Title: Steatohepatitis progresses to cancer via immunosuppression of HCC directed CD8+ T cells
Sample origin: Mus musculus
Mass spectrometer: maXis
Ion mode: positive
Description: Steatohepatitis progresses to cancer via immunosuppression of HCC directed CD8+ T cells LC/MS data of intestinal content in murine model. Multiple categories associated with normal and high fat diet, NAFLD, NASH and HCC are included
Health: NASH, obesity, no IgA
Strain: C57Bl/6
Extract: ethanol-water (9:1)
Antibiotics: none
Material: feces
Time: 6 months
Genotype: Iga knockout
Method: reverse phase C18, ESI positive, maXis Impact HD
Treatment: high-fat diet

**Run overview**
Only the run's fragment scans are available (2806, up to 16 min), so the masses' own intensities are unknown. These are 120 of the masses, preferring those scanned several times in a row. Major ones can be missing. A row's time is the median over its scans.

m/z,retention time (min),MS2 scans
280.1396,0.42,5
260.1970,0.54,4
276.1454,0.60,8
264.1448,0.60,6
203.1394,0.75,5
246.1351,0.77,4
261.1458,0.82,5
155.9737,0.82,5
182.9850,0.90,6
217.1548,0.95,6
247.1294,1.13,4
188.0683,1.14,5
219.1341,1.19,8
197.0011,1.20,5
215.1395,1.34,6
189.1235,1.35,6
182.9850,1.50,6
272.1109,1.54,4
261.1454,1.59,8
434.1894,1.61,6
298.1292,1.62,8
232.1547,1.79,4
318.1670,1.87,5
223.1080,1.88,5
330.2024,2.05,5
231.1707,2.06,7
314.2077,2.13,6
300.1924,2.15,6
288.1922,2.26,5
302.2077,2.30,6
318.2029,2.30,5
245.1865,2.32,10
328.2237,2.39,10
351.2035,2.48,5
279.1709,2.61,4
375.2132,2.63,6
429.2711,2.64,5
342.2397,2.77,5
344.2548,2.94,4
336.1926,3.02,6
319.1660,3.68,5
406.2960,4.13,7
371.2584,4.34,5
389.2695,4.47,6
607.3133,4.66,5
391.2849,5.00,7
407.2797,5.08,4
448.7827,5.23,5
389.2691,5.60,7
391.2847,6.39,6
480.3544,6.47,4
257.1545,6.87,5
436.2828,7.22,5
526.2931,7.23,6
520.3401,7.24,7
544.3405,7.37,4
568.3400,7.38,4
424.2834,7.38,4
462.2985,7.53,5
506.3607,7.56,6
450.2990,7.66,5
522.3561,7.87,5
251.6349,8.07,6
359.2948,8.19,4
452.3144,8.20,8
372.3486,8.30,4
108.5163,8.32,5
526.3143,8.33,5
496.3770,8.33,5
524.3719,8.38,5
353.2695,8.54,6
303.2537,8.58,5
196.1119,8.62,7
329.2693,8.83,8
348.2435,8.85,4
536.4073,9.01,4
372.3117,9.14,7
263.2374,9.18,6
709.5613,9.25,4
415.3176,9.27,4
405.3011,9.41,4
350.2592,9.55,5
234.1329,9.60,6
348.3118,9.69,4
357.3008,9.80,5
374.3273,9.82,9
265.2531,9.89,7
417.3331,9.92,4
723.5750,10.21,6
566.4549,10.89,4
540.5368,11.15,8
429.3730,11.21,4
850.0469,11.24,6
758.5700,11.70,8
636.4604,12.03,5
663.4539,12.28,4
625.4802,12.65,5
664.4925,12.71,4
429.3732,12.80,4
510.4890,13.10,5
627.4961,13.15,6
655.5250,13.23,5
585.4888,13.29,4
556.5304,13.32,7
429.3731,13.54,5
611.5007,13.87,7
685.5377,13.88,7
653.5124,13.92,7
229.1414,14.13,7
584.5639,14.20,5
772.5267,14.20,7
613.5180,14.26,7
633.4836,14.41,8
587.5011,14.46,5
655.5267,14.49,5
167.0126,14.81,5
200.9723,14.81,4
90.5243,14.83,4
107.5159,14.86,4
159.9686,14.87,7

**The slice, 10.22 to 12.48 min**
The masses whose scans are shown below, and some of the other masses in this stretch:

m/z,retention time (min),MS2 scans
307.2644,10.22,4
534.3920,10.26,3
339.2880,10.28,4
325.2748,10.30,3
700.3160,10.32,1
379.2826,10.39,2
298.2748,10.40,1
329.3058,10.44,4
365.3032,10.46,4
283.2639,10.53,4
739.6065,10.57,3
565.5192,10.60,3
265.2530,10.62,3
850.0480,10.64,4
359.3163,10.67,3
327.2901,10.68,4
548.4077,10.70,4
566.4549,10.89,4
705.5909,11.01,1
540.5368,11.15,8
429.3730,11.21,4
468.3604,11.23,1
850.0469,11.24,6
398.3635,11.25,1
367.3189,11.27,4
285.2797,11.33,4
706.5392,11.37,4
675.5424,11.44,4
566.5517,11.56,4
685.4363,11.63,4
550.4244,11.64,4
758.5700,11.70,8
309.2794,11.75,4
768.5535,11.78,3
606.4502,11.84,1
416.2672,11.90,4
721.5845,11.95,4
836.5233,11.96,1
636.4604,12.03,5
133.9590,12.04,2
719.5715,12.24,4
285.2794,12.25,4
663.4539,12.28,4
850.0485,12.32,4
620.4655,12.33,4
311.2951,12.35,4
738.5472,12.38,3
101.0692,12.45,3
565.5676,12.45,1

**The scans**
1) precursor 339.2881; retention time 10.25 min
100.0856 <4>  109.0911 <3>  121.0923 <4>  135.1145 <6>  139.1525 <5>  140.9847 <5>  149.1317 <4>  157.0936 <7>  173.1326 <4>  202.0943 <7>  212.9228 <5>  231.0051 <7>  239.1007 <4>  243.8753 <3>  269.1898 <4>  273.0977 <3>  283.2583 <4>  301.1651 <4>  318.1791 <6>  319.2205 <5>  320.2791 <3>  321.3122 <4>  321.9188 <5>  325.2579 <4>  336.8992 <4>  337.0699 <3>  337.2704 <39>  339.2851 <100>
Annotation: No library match. Formula: undetermined. Low-mass fragments fit 149.1317 C11H17+.

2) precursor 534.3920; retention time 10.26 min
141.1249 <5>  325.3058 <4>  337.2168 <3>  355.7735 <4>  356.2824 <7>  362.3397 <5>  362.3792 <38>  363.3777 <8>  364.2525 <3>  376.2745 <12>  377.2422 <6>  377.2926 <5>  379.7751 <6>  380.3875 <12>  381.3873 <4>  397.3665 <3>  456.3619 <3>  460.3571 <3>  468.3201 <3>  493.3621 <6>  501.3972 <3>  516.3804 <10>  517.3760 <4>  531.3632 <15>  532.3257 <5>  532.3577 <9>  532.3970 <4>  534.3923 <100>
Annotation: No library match. Formula: undetermined. Mass differences fit H2O to 516.3804.

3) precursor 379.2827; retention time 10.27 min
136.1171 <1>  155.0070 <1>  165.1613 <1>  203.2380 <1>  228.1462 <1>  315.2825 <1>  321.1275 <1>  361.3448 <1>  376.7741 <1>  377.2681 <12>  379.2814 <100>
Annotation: Ion formula probably C21H40NaO4+. This scan alone may not settle the call.

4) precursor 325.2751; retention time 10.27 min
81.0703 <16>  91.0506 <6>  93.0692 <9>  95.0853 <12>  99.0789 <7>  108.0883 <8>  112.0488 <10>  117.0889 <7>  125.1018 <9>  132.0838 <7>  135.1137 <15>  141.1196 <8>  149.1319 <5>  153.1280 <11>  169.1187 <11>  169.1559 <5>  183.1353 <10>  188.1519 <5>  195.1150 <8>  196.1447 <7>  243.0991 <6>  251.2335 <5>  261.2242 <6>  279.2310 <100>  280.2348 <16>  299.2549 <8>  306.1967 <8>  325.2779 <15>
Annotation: Ion formula probably C20H37O3+. This scan alone may not settle the call. Confidence 0.87.
Peak assignments: 279.2310 C18H31O2+ (loss of C2H6O) | 149.1319 C11H17+ (loss of C9H20O3) | 95.0853 C7H11+ | 93.0692 C7H9+ | 81.0703 C6H9+

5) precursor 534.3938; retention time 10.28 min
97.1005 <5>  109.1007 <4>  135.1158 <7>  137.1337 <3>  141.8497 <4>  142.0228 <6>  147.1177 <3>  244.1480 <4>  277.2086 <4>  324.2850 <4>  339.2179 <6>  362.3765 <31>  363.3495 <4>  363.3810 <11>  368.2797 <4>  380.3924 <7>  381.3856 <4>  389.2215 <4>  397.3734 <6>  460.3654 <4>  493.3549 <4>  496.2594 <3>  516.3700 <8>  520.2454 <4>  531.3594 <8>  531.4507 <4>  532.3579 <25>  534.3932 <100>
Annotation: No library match. Formula: undetermined. Low-mass fragments fit 135.1158 C10H15+, 109.1007 C8H13+, 97.1005 C7H13+.

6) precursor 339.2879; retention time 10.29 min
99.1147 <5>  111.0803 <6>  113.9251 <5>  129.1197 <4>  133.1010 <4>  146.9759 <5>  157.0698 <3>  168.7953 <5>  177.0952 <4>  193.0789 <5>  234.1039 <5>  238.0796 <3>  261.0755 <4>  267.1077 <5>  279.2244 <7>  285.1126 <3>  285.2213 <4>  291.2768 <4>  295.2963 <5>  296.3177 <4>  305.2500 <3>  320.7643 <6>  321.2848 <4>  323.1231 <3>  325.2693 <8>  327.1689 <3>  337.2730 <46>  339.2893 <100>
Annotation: Ion formula probably C21H39O3+. This scan alone may not settle the call.

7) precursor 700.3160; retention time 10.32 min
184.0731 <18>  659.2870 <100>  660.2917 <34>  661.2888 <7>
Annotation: The ion is best explained as C39H39FN9O3+.
Peak assignments: 659.2870 C37H36FN8O3+ (loss of C2H3N)

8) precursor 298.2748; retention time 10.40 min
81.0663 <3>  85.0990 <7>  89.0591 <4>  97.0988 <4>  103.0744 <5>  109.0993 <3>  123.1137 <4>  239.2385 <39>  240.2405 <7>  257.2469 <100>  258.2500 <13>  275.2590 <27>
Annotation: Ion formula probably C18H36NO2+. This scan alone may not settle the call. Confidence 0.85.
Peak assignments: 257.2469 C16H33O2+ (loss of C2H3N) | 103.0744 C5H11O2+ (loss of C13H25N)

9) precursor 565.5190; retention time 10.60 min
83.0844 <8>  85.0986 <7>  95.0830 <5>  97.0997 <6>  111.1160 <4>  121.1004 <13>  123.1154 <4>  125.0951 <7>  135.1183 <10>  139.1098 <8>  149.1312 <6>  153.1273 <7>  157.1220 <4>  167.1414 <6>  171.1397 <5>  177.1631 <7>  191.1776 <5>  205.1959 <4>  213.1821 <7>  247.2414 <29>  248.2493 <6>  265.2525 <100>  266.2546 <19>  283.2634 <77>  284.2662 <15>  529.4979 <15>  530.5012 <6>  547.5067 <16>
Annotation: Ion formula C36H69O4+; adduct and structure open. Confidence 1.00.
Peak assignments: 547.5067 C36H67O3+ (loss of H2O) | 529.4979 C36H65O2+ (loss of 2 H2O) | 283.2634 C18H35O2+ | 265.2525 C18H33O+ | 247.2414 C18H31+ | 177.1631 C13H21+ | 157.1220 C9H17O2+ | 153.1273 C10H17O+ | 149.1312 C11H17+ | 125.0951 C8H13O+ | 123.1154 C9H15+ | 121.1004 C9H13+ | 111.1160 C8H15+ | 83.0844 C6H11+

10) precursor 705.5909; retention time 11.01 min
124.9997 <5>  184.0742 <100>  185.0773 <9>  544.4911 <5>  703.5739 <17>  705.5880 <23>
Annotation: Ion formula C39H82N2O6P+; adduct and structure open. Confidence 1.00.
Peak assignments: 705.5880 precursor | 124.9997 C2H6O4P+

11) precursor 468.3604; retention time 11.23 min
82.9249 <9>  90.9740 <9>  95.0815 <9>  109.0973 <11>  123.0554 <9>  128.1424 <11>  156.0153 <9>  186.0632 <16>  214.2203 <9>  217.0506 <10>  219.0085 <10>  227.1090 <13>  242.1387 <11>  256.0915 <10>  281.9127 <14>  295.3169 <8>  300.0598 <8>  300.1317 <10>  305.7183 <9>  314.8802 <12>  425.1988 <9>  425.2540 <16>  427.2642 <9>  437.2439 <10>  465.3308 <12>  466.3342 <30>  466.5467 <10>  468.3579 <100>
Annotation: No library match. Formula: undetermined. Low-mass fragments fit 128.1424 C8H18N+, 123.0554 C6H7N2O+.

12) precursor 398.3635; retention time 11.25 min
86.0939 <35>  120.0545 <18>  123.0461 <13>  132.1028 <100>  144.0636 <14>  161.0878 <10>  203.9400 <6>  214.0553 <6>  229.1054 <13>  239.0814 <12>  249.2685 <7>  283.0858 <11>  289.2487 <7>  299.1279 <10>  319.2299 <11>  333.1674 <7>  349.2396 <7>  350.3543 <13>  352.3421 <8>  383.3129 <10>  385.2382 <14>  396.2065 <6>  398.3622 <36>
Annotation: Ion formula probably C24H48NO3+.

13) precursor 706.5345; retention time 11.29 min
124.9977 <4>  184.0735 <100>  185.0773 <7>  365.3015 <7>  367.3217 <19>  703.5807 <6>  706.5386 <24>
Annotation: C38H77NO8P+; most likely C38H76NO8P as [M+H]+. No structure assigned. Confidence 0.97.
Peak assignments: 706.5386 precursor | 367.3217 C26H41N+• | 184.0735 C5H15NO4P+

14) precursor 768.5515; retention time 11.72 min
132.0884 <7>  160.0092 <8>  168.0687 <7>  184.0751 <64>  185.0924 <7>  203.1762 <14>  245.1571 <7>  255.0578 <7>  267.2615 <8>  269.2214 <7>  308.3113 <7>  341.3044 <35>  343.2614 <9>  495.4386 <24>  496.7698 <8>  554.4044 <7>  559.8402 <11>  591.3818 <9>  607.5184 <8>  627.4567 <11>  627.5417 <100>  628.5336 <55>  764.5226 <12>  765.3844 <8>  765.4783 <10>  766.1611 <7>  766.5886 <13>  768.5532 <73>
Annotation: Ion formula probably C43H79NO8P+. Confidence 0.74.
Peak assignments: 768.5532 precursor | 607.5184 C38H72O3P+ (loss of C5H7NO5) | 495.4386 C31H59O4+ | 343.2614 C23H35O2+ | 341.3044 C21H41O3+ | 185.0924 C6H18O4P+ | 184.0751 C12H10NO+

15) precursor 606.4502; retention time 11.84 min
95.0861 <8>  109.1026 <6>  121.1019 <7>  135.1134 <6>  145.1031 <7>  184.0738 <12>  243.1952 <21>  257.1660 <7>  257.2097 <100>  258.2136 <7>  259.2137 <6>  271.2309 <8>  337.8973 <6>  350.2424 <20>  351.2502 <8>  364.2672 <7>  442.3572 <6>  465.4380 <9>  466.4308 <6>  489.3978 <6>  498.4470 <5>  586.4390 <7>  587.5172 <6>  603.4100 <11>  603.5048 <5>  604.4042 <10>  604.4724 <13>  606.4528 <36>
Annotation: Ion formula C32H65NO7P+; adduct and structure open. Confidence 0.98. Class: Glycerophospholipids.
Peak assignments: 606.4528 precursor | 257.2097 C15H29O3+ | 243.1952 C14H27O3+ | 95.0861 C7H11+

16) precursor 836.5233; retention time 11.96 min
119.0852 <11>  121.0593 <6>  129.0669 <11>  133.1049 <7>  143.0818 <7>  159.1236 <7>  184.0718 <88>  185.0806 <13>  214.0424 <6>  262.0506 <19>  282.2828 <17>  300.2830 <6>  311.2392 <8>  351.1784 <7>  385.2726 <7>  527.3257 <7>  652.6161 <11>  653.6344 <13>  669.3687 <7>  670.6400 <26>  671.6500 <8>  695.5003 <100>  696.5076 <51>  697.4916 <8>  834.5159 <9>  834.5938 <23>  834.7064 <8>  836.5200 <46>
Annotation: Ion formula probably C49H75NO8P+. Confidence 0.78. Class: Glycerophospholipids.
Peak assignments: 836.5200 precursor | 697.4916 C43H70O5P+ (loss of C6H5NO3) | 696.5076 C43H71NO4P+ (loss of C6H4O4) | 695.5003 C47H67O4+ (loss of C2H8NO4P) | 527.3257 C32H48O4P+ | 385.2726 C25H37O3+ | 185.0806 C9H13O4+ | 184.0718 C5H15NO4P+ | 119.0852 C9H11+

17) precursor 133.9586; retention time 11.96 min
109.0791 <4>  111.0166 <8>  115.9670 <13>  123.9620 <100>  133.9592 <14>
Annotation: Likely inorganic or metal-containing ion. This scan alone may not settle the call. Confidence 0.78.

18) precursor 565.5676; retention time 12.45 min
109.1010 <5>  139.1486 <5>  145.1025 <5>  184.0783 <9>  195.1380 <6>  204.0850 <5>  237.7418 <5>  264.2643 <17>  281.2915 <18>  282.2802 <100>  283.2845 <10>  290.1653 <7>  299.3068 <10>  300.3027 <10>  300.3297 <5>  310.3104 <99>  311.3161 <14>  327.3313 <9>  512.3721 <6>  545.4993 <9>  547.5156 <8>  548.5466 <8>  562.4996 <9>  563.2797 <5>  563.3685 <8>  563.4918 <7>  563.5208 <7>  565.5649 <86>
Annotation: Ion formula probably C36H73N2O2+.

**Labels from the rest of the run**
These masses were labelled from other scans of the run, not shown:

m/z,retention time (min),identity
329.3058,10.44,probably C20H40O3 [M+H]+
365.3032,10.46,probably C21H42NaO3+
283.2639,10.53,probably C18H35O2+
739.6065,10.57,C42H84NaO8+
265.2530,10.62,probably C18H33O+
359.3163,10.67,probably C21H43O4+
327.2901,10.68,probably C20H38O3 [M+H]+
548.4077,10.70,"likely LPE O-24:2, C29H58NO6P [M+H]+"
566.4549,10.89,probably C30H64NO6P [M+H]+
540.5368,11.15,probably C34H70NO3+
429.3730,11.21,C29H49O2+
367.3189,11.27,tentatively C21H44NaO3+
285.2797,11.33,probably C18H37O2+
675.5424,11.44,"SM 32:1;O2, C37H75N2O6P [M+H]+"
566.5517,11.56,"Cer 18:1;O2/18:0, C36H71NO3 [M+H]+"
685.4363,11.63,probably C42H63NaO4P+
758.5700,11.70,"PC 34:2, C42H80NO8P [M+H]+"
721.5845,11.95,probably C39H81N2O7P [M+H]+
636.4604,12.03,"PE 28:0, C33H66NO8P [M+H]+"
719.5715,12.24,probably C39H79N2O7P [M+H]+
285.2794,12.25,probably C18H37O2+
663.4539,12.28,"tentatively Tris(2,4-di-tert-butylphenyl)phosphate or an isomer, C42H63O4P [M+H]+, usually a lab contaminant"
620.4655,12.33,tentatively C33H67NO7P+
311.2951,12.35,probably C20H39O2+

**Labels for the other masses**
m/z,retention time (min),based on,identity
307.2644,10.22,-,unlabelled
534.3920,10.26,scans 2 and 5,unlabelled
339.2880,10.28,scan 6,tentatively C21H39O3+
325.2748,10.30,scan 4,tentatively C20H37O3+
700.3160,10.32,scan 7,C39H39FN9O3+
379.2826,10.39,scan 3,tentatively C21H40NaO4+
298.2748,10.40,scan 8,tentatively C18H36NO2+
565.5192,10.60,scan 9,C36H69O4+
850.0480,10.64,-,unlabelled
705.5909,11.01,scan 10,C39H82N2O6P+
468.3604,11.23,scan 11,unlabelled
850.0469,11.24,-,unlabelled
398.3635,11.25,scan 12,tentatively C24H48NO3+
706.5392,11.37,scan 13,probably C38H76NO8P [M+H]+
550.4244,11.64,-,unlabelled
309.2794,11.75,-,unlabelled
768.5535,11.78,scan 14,tentatively C43H79NO8P+
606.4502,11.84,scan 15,C32H65NO7P+
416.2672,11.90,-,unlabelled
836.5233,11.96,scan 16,tentatively C49H75NO8P+
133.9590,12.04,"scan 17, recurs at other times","probably an inorganic or metal-containing ion (perhaps background, or a peak's tail)"
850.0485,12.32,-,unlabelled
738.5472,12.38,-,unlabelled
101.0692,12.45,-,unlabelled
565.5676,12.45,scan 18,tentatively C36H73N2O2+